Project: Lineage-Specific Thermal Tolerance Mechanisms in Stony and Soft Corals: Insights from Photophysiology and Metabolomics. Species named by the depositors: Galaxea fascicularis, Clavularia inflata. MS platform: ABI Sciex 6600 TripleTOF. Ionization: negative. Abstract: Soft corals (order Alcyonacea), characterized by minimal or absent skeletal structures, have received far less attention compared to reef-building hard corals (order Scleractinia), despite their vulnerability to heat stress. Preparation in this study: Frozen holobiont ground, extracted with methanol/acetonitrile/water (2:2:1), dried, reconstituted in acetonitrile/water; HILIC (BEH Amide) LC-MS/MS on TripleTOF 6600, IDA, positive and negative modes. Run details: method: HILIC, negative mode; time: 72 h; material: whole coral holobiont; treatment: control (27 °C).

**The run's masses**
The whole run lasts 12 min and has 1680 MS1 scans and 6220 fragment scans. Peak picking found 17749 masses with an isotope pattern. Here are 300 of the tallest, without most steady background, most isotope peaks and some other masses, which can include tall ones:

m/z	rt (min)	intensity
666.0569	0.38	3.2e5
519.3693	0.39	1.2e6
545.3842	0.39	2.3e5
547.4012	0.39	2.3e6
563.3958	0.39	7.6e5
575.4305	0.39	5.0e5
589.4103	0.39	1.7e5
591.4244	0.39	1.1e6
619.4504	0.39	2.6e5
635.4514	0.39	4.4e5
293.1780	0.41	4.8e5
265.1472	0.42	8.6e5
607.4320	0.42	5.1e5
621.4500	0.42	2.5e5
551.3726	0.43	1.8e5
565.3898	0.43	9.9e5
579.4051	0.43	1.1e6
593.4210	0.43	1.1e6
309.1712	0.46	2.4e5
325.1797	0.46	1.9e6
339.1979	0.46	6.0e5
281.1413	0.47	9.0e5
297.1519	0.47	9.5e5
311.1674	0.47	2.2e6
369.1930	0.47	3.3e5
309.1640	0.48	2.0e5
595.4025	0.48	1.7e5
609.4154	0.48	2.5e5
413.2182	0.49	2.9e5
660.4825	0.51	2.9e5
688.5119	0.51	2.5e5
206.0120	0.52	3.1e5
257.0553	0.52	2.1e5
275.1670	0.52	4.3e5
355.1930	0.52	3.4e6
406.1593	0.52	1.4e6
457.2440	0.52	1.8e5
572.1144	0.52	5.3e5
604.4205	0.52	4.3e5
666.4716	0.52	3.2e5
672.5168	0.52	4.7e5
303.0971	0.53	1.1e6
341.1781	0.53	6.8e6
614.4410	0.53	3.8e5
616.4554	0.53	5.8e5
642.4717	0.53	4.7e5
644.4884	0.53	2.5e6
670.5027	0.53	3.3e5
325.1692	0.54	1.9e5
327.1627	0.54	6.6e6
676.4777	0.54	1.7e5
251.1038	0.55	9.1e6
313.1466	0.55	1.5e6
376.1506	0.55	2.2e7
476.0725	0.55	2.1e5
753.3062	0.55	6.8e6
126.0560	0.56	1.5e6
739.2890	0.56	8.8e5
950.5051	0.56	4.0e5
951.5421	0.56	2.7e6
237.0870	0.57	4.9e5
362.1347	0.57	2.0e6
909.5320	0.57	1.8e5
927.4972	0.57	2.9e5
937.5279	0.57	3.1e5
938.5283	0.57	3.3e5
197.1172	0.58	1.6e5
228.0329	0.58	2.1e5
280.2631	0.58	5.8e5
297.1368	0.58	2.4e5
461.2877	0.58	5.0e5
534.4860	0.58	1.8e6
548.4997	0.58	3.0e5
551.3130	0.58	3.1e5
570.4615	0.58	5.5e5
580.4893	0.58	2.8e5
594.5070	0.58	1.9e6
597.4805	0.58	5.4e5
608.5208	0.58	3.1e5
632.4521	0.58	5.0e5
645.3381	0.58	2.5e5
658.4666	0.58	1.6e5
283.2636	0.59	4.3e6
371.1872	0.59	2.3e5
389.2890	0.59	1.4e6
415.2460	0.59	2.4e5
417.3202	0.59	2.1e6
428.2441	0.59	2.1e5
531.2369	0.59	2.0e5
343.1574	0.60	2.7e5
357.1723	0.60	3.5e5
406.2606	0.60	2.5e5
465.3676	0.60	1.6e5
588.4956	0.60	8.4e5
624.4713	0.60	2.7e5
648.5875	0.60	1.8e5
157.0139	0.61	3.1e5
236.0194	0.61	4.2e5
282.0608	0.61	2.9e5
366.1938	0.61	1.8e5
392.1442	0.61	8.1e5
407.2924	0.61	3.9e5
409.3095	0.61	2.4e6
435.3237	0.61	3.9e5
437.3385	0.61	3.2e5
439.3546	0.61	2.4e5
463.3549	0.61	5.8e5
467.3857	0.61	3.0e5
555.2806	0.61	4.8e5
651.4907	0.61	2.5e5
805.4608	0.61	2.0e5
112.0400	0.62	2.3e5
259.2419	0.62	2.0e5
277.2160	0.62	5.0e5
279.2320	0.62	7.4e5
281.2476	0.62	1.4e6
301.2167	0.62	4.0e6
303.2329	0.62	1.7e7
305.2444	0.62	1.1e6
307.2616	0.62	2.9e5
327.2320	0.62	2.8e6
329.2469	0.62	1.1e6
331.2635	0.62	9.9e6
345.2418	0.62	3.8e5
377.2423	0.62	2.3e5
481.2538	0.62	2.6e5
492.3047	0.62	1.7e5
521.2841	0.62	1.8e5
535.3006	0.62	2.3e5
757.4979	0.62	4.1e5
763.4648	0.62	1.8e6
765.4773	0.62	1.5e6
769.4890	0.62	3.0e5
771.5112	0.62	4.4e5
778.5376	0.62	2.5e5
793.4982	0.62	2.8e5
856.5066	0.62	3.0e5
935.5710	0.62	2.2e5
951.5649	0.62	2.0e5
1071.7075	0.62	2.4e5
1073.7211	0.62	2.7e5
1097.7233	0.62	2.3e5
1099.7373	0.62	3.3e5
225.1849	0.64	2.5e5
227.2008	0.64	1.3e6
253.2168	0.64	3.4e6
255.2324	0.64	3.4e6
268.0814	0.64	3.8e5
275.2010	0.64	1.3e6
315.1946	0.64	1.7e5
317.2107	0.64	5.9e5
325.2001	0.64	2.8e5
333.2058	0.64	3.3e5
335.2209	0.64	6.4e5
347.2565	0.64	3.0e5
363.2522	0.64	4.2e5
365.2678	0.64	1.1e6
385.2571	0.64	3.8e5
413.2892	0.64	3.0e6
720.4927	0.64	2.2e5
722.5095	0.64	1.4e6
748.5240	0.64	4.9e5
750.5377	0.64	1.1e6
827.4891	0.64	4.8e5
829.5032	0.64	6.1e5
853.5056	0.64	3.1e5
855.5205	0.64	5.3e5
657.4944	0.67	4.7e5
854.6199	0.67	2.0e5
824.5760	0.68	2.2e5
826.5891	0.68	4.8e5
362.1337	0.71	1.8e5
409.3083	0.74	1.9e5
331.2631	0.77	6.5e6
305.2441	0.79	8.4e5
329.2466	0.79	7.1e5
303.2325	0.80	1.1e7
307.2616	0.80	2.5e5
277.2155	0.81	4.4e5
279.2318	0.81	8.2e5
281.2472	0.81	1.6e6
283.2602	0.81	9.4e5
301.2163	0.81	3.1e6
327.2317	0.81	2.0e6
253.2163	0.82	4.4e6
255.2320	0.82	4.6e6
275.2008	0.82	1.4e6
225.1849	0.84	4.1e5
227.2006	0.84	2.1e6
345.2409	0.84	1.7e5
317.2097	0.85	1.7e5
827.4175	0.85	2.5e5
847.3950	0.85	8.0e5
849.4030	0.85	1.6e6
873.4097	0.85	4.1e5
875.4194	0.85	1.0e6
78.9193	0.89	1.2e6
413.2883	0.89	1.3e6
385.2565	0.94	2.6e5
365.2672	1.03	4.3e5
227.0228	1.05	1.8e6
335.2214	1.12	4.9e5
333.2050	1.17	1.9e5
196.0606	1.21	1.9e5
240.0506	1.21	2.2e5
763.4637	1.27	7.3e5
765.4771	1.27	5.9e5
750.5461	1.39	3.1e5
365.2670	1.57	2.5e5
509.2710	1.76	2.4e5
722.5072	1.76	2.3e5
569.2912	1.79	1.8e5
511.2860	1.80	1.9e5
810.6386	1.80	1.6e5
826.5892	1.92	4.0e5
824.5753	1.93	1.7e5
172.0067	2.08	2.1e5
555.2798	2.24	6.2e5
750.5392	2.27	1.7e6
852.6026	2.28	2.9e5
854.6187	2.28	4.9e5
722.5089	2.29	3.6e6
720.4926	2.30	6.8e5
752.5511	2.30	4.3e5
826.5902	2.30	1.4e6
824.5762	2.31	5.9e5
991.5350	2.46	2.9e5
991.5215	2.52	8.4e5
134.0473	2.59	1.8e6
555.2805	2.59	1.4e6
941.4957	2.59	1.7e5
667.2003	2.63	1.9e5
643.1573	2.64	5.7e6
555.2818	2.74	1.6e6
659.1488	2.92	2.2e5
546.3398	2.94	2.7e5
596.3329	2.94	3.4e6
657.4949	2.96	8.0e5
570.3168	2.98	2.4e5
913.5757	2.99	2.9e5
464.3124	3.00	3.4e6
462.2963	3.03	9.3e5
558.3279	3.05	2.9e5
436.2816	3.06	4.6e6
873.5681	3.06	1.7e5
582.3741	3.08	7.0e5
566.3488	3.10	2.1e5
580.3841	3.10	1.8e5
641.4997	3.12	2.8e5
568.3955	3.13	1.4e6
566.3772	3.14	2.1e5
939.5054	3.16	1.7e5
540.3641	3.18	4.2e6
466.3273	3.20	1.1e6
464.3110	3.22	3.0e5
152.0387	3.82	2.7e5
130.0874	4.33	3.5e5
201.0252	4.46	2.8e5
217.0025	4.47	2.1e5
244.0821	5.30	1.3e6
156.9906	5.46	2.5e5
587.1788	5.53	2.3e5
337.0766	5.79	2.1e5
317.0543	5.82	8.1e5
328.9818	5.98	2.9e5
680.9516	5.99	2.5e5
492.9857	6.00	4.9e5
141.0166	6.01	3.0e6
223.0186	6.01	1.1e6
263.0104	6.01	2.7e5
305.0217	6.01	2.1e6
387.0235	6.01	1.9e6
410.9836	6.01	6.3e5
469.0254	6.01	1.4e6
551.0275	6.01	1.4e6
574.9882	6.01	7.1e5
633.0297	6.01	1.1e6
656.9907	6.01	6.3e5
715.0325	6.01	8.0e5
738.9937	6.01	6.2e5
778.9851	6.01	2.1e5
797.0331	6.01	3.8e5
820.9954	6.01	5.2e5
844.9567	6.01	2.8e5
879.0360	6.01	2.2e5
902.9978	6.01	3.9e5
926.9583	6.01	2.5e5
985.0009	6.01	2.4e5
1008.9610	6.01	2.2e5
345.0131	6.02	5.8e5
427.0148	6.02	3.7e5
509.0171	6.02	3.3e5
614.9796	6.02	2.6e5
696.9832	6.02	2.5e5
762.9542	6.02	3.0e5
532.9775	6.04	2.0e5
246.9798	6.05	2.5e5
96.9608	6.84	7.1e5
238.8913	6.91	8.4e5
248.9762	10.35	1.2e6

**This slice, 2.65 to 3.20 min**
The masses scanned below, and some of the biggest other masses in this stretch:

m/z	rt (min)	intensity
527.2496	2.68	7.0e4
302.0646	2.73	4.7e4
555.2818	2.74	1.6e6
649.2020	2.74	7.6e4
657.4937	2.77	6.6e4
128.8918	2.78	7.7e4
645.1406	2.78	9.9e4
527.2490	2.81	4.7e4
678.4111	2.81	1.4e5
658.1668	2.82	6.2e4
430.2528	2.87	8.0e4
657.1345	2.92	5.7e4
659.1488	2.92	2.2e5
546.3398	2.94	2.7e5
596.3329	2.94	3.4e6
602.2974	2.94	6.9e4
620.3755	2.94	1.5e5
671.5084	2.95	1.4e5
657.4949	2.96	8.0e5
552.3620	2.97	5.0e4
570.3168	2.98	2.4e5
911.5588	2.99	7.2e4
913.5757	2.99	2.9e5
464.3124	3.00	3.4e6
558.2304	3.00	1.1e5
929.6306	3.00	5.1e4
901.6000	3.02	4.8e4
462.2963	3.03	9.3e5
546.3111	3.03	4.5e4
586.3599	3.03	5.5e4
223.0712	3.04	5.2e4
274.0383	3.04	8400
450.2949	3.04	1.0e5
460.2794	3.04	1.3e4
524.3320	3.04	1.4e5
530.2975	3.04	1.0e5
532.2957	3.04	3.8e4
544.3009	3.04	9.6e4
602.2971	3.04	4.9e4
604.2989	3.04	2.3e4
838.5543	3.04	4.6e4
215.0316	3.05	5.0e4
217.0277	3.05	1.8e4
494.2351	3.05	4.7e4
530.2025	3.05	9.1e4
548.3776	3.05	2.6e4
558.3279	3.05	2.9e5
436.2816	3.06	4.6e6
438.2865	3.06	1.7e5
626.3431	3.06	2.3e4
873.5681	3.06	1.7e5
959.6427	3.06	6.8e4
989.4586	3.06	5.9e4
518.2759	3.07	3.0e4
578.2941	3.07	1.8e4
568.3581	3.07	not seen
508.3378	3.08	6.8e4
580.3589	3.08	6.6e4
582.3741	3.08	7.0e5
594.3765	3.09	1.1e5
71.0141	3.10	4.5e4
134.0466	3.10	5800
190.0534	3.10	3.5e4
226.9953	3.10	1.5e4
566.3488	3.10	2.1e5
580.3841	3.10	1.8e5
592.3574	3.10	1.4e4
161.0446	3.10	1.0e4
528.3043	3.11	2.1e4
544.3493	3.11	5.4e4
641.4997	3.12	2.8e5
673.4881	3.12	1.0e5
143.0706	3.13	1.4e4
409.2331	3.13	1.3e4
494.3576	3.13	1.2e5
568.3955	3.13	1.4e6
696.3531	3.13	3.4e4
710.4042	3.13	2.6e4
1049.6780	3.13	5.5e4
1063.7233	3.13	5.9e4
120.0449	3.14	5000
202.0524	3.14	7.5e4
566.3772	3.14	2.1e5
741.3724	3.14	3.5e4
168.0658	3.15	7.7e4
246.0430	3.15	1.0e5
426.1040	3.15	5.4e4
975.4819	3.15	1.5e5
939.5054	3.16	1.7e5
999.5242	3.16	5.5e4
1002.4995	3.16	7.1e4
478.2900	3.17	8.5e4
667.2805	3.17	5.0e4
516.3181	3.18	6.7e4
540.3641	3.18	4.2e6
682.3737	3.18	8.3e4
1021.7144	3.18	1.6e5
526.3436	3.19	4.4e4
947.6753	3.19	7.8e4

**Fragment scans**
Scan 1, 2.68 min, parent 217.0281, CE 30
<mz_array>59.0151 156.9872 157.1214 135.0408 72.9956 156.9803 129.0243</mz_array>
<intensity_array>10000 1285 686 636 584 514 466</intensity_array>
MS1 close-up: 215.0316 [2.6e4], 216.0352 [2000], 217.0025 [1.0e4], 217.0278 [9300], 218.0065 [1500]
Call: Tentative composition C7H9N2O4S-. This scan alone may not settle the call. Estimated probability 0.79. The spectrum may be mixed.
Peak assignments: 59.0151 C2H3O2-; 135.0408 C3H7N2O4- loss of C4H2S

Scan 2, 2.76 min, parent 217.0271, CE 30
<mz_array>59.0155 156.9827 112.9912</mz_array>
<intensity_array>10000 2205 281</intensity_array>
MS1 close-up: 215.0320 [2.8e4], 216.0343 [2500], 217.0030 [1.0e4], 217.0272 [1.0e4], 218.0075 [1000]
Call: Tentative composition C7H9N2O4S-. Estimated probability 0.80. The spectrum may be mixed.
Peak assignments: 59.0155 C2H3O2-

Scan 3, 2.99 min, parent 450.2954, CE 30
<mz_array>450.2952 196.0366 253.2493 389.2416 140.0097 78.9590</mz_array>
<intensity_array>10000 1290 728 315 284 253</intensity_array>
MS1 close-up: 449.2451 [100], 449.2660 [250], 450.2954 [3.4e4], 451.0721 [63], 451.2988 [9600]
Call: Composition C22H45NO6P-; not identified further. Estimated probability 1.00. Likely class: Glycerophospholipids.
Peak assignments: 78.9590 O3P-; 140.0097 C2H7NO4P-; 196.0366 C5H11NO5P-; 389.2416 C20H38O5P- loss of C2H7NO; 450.2952 precursor

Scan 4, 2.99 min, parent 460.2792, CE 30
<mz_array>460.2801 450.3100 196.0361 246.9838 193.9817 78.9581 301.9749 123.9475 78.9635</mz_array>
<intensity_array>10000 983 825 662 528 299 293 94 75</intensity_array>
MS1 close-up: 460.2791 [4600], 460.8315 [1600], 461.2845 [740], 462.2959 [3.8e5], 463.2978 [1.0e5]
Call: Composition C23H43NO6P-; not identified further. This scan alone may not settle the call.

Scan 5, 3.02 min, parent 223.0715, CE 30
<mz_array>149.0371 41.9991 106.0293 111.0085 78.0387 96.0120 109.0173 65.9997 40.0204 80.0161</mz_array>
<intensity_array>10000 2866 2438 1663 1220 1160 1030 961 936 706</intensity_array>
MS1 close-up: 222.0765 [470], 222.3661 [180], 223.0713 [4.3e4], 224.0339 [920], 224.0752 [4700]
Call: Formula candidates: C10H11N2O4- 0.86. Top candidate: [M-H]- of C10H12N2O4. Under C10H11N2O4-: fragment formulas: 149.0371 C7H5N2O2-, 111.0085 C5H3O3-, 106.0293 C6H4NO-, 65.9997 C3NO-, 41.9991 CNO-, 40.0204 C2H2N-.

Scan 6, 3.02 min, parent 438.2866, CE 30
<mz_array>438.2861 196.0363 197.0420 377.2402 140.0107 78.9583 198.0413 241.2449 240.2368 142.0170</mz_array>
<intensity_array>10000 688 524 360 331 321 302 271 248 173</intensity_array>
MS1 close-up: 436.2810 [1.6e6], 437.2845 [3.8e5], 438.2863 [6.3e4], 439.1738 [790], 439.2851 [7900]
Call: Tentative composition C21H43NO6P-. The selected precursor is its M+2 isotope peak.

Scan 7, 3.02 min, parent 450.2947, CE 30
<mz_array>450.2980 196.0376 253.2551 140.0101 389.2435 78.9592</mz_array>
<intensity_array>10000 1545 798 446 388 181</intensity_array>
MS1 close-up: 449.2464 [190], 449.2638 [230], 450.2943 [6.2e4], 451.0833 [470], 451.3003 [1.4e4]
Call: Likely formula C22H46NO6P ([M-H]-, ion C22H45NO6P-). Estimated probability 0.99.
Peak assignments: 78.9592 O3P-; 140.0101 C2H7NO4P-; 253.2551 C17H33O-; 389.2435 C20H38O5P- loss of C2H7NO; 450.2980 precursor

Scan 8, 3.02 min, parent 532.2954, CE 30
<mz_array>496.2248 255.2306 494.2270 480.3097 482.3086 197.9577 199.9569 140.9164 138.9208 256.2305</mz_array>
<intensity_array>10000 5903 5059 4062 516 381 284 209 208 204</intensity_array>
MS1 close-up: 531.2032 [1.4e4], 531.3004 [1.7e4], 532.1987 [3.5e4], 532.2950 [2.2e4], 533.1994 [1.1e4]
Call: Tentative composition C24H50ClNO7P-. The selected precursor is its M+2 isotope peak. The spectrum may be mixed.

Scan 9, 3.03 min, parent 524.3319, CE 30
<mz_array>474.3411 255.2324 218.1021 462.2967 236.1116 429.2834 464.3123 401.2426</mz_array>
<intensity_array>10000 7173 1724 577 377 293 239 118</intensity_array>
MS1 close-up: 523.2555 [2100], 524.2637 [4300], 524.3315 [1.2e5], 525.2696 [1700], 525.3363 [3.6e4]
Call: Composition C25H51NO8P-; not identified further. This ion alone may not settle the call.

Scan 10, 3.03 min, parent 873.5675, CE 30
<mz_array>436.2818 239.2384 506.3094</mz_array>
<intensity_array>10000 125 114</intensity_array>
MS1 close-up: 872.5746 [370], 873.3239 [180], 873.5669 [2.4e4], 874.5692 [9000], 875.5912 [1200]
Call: Composition C42H87N2O12P2-; not identified further. Estimated probability 0.98. Likely class: Glycerophospholipids. This ion alone may not settle the call.

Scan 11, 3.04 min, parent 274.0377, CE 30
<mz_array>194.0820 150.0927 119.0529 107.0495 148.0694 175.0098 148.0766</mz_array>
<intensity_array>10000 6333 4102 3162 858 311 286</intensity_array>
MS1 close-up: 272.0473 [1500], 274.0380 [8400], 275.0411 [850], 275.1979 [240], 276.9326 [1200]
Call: Likely formula C10H13NO6S ([M-H]-, ion C10H12NO6S-). Estimated probability 0.86.
Peak assignments: 107.0495 C7H7O-; 150.0927 C9H12NO-; 194.0820 C10H12NO3- loss of SO3

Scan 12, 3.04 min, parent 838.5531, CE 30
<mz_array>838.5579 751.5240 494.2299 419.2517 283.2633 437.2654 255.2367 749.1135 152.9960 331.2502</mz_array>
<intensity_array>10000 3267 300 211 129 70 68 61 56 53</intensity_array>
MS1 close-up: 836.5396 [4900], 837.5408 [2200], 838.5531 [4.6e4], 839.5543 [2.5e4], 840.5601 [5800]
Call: [M-H]- of PS 40:4, C46H82NO10P. Estimated probability 0.97.
Peak assignments: 494.2299 C25H37NO7P-; 751.5240 C43H76O8P- loss of C3H5NO2; 838.5579 precursor

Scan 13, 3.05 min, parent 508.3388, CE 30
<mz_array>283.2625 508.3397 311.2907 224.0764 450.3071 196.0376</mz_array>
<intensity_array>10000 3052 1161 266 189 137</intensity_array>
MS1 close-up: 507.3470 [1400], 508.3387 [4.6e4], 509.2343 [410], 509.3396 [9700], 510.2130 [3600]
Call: Fragments are those of a lysophosphatidylethanolamine. Mass fits LPE 20:0, C25H52NO7P, as [M-H]-.
Peak assignments: 283.2625 C18H35O2-; 508.3397 precursor

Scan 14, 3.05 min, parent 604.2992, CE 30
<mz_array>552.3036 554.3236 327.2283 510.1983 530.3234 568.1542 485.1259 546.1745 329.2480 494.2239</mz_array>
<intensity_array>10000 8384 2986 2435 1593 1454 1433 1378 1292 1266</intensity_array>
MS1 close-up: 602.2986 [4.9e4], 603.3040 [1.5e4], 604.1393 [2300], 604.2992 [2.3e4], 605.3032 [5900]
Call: Formula candidates: C35H43FN3O3S- 0.23.

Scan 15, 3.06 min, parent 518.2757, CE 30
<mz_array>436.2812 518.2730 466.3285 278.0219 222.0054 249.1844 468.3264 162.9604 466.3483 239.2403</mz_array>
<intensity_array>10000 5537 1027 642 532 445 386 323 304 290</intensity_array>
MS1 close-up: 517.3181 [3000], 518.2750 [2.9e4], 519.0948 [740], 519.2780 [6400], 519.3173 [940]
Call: Formula candidates: C28H40NO8- 0.38.

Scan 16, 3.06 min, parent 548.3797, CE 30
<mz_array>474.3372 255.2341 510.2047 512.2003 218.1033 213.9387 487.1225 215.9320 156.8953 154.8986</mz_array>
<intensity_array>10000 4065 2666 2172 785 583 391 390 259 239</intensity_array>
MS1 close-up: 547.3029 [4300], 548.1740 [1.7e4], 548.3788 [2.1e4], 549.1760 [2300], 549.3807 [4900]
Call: Formula candidates: C28H54NO9- 0.30.

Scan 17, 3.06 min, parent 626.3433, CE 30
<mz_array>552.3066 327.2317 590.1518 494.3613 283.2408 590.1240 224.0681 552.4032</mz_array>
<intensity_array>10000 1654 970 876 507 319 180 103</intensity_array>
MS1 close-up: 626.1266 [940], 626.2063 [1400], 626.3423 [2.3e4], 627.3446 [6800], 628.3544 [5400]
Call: Likely the lipid LPC 22:6 (C30H50NO7P, [M+CH3COO]-). This scan alone may not settle the call. Estimated probability 0.71.
Peak assignments: 283.2408 C21H31-; 552.3066 C29H47NO7P- loss of C3H6O2

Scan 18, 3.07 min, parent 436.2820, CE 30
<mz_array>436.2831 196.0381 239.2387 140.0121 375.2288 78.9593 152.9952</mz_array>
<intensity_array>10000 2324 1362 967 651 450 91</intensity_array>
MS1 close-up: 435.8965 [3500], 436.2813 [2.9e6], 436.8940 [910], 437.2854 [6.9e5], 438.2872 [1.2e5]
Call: Composition C21H43NO6P-; not identified further. Estimated probability 1.00. Likely class: Glycerophospholipids.
Peak assignments: 78.9593 O3P-; 239.2387 C16H31O-; 375.2288 C19H36O5P- loss of C2H7NO; 436.2831 precursor

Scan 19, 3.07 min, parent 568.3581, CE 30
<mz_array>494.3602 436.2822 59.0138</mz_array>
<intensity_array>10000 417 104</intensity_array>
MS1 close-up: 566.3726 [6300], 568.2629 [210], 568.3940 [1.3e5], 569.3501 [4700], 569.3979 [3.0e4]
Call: Tentative composition C27H55NO9P-. Estimated probability 0.83.
Peak assignments: 436.2822 C21H43NO6P-; 494.3602 C25H53NO6P- loss of C2H2O3

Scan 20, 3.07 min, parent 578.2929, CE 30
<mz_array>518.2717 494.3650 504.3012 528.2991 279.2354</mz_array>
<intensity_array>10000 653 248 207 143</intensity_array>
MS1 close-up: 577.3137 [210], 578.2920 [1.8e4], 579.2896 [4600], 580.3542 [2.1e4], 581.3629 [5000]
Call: Tentative composition C28H50ClNO7P-. This scan alone may not settle the call. Much of the strong signal is not assigned to this ion.

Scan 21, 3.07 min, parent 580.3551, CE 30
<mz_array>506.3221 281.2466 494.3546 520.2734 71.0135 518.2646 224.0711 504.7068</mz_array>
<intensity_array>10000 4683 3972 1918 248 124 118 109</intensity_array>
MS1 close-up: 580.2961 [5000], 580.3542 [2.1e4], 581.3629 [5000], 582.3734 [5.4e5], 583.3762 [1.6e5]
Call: Tentatively the lipid LPC 18:1 (C26H52NO7P, [M+CH3COO]-). This scan alone may not settle the call. Estimated probability 0.53.
Peak assignments: 281.2466 C18H33O2-; 494.3546 C25H53NO6P- loss of C3H2O3; 506.3221 C25H49NO7P- loss of C3H6O2

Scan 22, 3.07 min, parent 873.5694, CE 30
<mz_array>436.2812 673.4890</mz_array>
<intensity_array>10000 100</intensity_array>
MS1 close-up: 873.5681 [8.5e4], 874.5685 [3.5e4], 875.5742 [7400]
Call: Composition C42H87N2O12P2-; not identified further. Estimated probability 0.98. Likely class: Glycerophospholipids. This ion alone may not settle the call.

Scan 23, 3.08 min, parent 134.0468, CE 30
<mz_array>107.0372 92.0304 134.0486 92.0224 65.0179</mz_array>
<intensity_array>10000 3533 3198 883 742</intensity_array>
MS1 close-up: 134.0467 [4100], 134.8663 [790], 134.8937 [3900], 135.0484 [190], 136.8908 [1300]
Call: Tentatively Adenine, Nc1nc[nH]c2ncnc1-2 (C5H5N5, [M-H]-). Estimated probability 0.63.
Ranked candidates for C5H5N5 [M-H]-: Adenine, Nc1nc[nH]c2ncnc1-2 0.63; 1H-Pyrazolo[3,4-d]pyrimidin-4-amine, Nc1ncnc2[nH]ncc12 0.05; none of these 0.32
Peak assignments: 107.0372 C4H3N4- loss of HCN; 134.0486 precursor

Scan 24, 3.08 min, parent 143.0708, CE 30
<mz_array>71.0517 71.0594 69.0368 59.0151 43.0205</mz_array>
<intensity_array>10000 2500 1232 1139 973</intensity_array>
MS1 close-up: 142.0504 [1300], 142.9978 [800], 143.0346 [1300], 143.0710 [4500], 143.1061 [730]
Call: Composition C7H11O3-; not identified further. Estimated probability 1.00.
Peak assignments: 43.0205 C2H3O-; 59.0151 C2H3O2- loss of C5H8O; 71.0517 C4H7O- loss of C3H4O2

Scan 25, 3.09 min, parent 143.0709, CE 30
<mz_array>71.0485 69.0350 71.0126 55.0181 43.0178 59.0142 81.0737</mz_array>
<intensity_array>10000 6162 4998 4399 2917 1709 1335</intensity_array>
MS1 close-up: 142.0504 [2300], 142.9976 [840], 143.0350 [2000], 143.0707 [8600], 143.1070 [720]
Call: Composition C7H11O3-; not identified further. Estimated probability 1.00.
Peak assignments: 43.0178 C2H3O-; 55.0181 C3H3O- loss of C4H8O2; 59.0142 C2H3O2- loss of C5H8O; 69.0350 C4H5O- loss of C3H6O2; 71.0126 C3H3O2- loss of C4H8O; 71.0485 C4H7O- loss of C3H4O2

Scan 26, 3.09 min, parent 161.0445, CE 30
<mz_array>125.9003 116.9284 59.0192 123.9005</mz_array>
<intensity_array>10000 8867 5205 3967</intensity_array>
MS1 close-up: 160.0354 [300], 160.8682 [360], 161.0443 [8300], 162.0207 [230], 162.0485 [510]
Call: Tentative composition C6H9O5-. This ion alone may not settle the call. Much of the strong signal is not assigned to this ion.

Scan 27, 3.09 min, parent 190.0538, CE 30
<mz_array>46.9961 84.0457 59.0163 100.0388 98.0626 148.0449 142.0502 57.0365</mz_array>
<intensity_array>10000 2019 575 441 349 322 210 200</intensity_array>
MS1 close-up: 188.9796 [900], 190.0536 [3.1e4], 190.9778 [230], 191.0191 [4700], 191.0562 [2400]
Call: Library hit: N-acetyl-dl-methionine; C7H13NO3S; [M-H]-; C(CSC)C(N=C(C)O)C(=O)O. Regioisomers cannot be ruled out by MS2.
Peak assignments: 46.9961 CH3S-; 84.0457 C4H6NO-; 98.0626 C5H8NO- loss of C2H4O2S; 142.0502 C6H8NO3- loss of CH4S; 148.0449 C5H10NO2S- loss of C2H2O

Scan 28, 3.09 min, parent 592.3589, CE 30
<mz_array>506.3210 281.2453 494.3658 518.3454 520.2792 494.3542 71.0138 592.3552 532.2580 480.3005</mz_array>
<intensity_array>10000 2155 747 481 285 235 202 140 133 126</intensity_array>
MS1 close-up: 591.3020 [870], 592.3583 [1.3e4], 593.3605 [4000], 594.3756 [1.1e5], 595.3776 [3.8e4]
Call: Formula candidates: C29H55NO9P- 0.56. Under C29H55NO9P-: fragment formulas: 506.3210 C25H49NO7P-, 281.2453 C18H33O2-.

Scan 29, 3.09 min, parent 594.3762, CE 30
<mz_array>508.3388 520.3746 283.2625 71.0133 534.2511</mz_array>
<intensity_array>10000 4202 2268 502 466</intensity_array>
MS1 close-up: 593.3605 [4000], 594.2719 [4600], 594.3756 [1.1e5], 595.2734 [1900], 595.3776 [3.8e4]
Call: Neutral losses: C2H2O3 to 520.3746. Formula candidates: C29H57NO9P- 0.52; C36H52NO6- 0.15. Under C29H57NO9P-: assigned product ions: 520.3746 C27H55NO6P-, 508.3388 C25H51NO7P-, 283.2625 C18H35O2-, 71.0133 C3H3O2-.

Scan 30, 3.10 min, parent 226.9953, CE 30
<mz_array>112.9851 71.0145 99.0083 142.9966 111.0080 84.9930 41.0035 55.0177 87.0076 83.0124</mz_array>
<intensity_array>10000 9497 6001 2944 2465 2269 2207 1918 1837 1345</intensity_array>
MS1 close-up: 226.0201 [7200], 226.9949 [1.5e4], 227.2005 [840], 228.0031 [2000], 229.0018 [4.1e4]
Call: Tentative composition C6H8ClO7-. Estimated probability 0.53.
Ranked candidates for C6H8O7 [M+Cl]-: 5-[(1S)-1,2-dihydroxyethyl]-3,4,5-trihydroxyfuran-2-one, O=C1OC(O)(C(O)CO)C(O)=C1O 0.09; O=C1OC(C(O)CO)C(O)=C1OO 0.06; none of these 0.85
Peak assignments: 41.0035 C2HO-; 55.0177 C3H3O-; 71.0145 C3H3O2-; 83.0124 C4H3O2-; 84.9930 C3HO3-; 87.0076 C3H3O3-; 99.0083 C4H3O3-; 111.0080 C5H3O3-; 142.9966 C5H3O5-

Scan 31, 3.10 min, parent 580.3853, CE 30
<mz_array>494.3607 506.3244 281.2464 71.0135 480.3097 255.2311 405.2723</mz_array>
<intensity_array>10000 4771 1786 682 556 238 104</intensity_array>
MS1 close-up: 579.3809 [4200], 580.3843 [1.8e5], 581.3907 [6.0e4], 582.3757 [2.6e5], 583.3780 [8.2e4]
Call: Tentative composition C29H57NO8P-. The selected precursor is its M+2 isotope peak. Estimated probability 0.52.

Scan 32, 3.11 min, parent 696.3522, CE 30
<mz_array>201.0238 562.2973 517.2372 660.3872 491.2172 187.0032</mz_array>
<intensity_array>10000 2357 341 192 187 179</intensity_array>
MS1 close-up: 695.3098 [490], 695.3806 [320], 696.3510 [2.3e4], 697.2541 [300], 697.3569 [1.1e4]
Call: Formula candidates: C42H50NO8- 0.47; C35H54NO13- 0.19.

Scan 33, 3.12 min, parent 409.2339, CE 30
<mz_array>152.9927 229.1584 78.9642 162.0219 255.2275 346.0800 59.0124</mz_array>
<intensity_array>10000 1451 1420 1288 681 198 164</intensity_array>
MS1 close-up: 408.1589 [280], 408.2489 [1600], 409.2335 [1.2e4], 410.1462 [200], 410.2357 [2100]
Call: Tentatively the lipid LPA 16:0 (C19H39O7P, [M-H]-). Much of the strong signal is not assigned to this ion.

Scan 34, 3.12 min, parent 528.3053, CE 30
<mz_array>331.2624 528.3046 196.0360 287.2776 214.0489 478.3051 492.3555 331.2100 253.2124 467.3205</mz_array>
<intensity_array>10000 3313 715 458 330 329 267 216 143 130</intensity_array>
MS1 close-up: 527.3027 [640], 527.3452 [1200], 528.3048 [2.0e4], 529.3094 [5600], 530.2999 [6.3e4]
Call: LPE 22:4, C27H48NO7P, [M-H]-; lysophosphatidylethanolamine by its class-specific fragments.
Peak assignments: 196.0360 C5H11NO5P-; 331.2624 C22H35O2-; 528.3046 precursor

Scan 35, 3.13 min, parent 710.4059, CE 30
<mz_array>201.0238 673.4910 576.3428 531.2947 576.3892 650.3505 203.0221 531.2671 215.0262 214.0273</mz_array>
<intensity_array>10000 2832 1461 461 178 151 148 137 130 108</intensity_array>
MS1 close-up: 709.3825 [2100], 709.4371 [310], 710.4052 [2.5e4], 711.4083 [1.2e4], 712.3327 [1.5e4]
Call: Formula candidates: C37H60NO12- 0.13.

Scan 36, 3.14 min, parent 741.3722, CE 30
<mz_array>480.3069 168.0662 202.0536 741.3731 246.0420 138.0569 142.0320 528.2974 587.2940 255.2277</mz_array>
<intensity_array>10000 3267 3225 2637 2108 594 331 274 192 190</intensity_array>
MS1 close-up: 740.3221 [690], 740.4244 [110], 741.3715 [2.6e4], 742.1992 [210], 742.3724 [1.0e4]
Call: Formula candidates: C43H53N2O9- 0.08.

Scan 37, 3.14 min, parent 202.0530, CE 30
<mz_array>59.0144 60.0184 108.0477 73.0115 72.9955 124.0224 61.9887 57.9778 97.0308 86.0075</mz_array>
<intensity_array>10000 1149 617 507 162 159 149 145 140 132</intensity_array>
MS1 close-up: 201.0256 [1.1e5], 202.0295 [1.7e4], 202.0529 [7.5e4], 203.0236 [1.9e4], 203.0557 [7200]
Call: Formula only (level 4): ion C8H12NO3S-; adduct uncertain.
Peak assignments: 59.0144 C2H3O2-; 73.0115 C3H5S-

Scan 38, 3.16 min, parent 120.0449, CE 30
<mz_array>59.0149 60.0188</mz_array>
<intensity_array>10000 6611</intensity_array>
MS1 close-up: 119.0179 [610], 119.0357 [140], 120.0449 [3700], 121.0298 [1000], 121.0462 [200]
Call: Composition C7H6NO-; not identified further. This ion alone may not settle the call. Much of the strong signal is not assigned to this ion.

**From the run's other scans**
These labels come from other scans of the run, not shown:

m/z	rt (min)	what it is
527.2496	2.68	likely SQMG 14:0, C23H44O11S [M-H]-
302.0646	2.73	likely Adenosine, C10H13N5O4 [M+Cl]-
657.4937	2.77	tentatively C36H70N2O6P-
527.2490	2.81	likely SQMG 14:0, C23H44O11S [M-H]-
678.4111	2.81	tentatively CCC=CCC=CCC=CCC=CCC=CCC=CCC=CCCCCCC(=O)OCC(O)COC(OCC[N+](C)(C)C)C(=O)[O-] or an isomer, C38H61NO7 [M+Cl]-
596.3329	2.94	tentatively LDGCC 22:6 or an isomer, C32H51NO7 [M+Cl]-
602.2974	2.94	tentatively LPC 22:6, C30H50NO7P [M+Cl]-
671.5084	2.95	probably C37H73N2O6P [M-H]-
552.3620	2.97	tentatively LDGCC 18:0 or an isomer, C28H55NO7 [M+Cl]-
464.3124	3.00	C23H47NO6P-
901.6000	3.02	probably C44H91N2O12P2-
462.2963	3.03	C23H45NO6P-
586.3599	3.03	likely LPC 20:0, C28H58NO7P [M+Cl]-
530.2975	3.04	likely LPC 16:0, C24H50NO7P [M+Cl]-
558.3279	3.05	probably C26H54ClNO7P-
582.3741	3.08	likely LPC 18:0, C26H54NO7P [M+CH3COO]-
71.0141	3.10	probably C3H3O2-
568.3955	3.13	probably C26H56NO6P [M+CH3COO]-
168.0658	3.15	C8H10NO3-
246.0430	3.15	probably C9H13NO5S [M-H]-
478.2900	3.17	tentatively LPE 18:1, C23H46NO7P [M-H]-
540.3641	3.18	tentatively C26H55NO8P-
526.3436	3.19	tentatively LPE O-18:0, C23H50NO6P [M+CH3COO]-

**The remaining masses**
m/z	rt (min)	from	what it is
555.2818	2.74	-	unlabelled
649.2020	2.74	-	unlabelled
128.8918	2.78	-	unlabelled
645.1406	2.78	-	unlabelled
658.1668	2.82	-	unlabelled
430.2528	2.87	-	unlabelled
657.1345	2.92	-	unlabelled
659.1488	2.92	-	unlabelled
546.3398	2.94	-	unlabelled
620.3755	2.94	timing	probably [M+CH3COO]- of the molecule that gives 596.3329 (tentatively LDGCC 22:6 or an isomer)
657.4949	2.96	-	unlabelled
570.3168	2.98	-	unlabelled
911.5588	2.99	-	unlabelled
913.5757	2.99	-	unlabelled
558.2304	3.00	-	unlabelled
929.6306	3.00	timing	probably [2M-H]- of the molecule that gives 464.3124 (C23H48NO6P)
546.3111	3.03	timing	probably [M-H+CH3COONa]- of the molecule that gives 464.3124 (C23H48NO6P)
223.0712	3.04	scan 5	unlabelled
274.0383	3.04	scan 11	probably C10H13NO6S [M-H]-
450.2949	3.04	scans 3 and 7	probably C22H46NO6P [M-H]-
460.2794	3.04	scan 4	probably C23H43NO6P-
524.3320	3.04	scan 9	probably C25H51NO8P-
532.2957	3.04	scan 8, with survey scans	probably an isotope peak of 530.2975
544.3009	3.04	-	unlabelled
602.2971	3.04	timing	probably [M+Cl]- of the molecule that gives 626.3431 (likely LPC 22:6)
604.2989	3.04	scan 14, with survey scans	probably an isotope peak of 602.2971
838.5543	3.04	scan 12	PS 40:4, C46H82NO10P [M-H]-
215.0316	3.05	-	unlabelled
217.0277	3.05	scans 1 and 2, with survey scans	probably an isotope peak of 215.0316, and not the ion that its scan alone suggests
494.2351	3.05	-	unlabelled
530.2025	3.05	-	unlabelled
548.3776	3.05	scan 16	unlabelled
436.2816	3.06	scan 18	C21H43NO6P-
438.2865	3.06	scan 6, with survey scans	probably an isotope peak of 436.2816
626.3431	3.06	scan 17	likely LPC 22:6, C30H50NO7P [M+CH3COO]-
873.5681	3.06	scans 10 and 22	probably C42H87N2O12P2-
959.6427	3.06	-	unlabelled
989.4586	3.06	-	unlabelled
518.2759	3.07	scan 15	unlabelled
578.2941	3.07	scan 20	tentatively C28H50ClNO7P- (the spectrum may be mixed)
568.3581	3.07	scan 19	tentatively C27H55NO9P- (not in the survey scan, so doubtful)
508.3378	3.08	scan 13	LPE 20:0, C25H52NO7P [M-H]-
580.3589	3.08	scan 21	tentatively LPC 18:1, C26H52NO7P [M+CH3COO]-
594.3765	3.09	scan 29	unlabelled
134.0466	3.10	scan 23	tentatively Adenine, C5H5N5 [M-H]-
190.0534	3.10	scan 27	putatively N-acetyl-dl-methionine, C7H13NO3S [M-H]-
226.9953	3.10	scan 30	tentatively C6H8ClO7-
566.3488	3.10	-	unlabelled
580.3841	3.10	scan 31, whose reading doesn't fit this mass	unlabelled
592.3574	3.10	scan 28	unlabelled
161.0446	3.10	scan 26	tentatively C6H9O5- (the spectrum may be mixed)
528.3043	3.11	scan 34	LPE 22:4, C27H48NO7P [M-H]-
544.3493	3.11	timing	probably [M+Cl]- of the molecule that gives 568.3955 (C26H56NO6P)
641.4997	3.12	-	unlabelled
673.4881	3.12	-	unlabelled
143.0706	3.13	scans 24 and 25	C7H11O3-
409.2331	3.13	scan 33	tentatively LPA 16:0, C19H39O7P [M-H]- (the spectrum may be mixed)
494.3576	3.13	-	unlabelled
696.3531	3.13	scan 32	unlabelled
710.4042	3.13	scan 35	unlabelled
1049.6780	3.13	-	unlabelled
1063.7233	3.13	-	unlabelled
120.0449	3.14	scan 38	probably C7H6NO- (the spectrum may be mixed)
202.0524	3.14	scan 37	C8H12NO3S-
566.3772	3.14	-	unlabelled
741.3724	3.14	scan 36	unlabelled
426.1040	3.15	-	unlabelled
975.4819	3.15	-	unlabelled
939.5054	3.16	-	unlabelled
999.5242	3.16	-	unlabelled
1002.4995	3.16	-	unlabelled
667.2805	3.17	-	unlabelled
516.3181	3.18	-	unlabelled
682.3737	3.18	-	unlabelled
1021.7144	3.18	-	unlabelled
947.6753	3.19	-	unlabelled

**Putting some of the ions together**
- At 2.94 min, 2 masses probably come from one molecule, tentatively LDGCC 22:6 or an isomer (C32H51NO7): 596.3329 [M+Cl]- and 620.3755 [M+CH3COO]-.
- At 3.00 min, 3 masses probably come from one molecule, C23H48NO6P: 464.3124 [M-H]-, 546.3111 [M-H+CH3COONa]- and 929.6306 [2M-H]-.
- At 3.06 min, 2 masses probably come from one molecule, likely LPC 22:6 (C30H50NO7P): 626.3431 [M+CH3COO]- and 602.2971 [M+Cl]-.
- At 3.13 min, 2 masses probably come from one molecule, C26H56NO6P: 568.3955 [M+CH3COO]- and 544.3493 [M+Cl]-.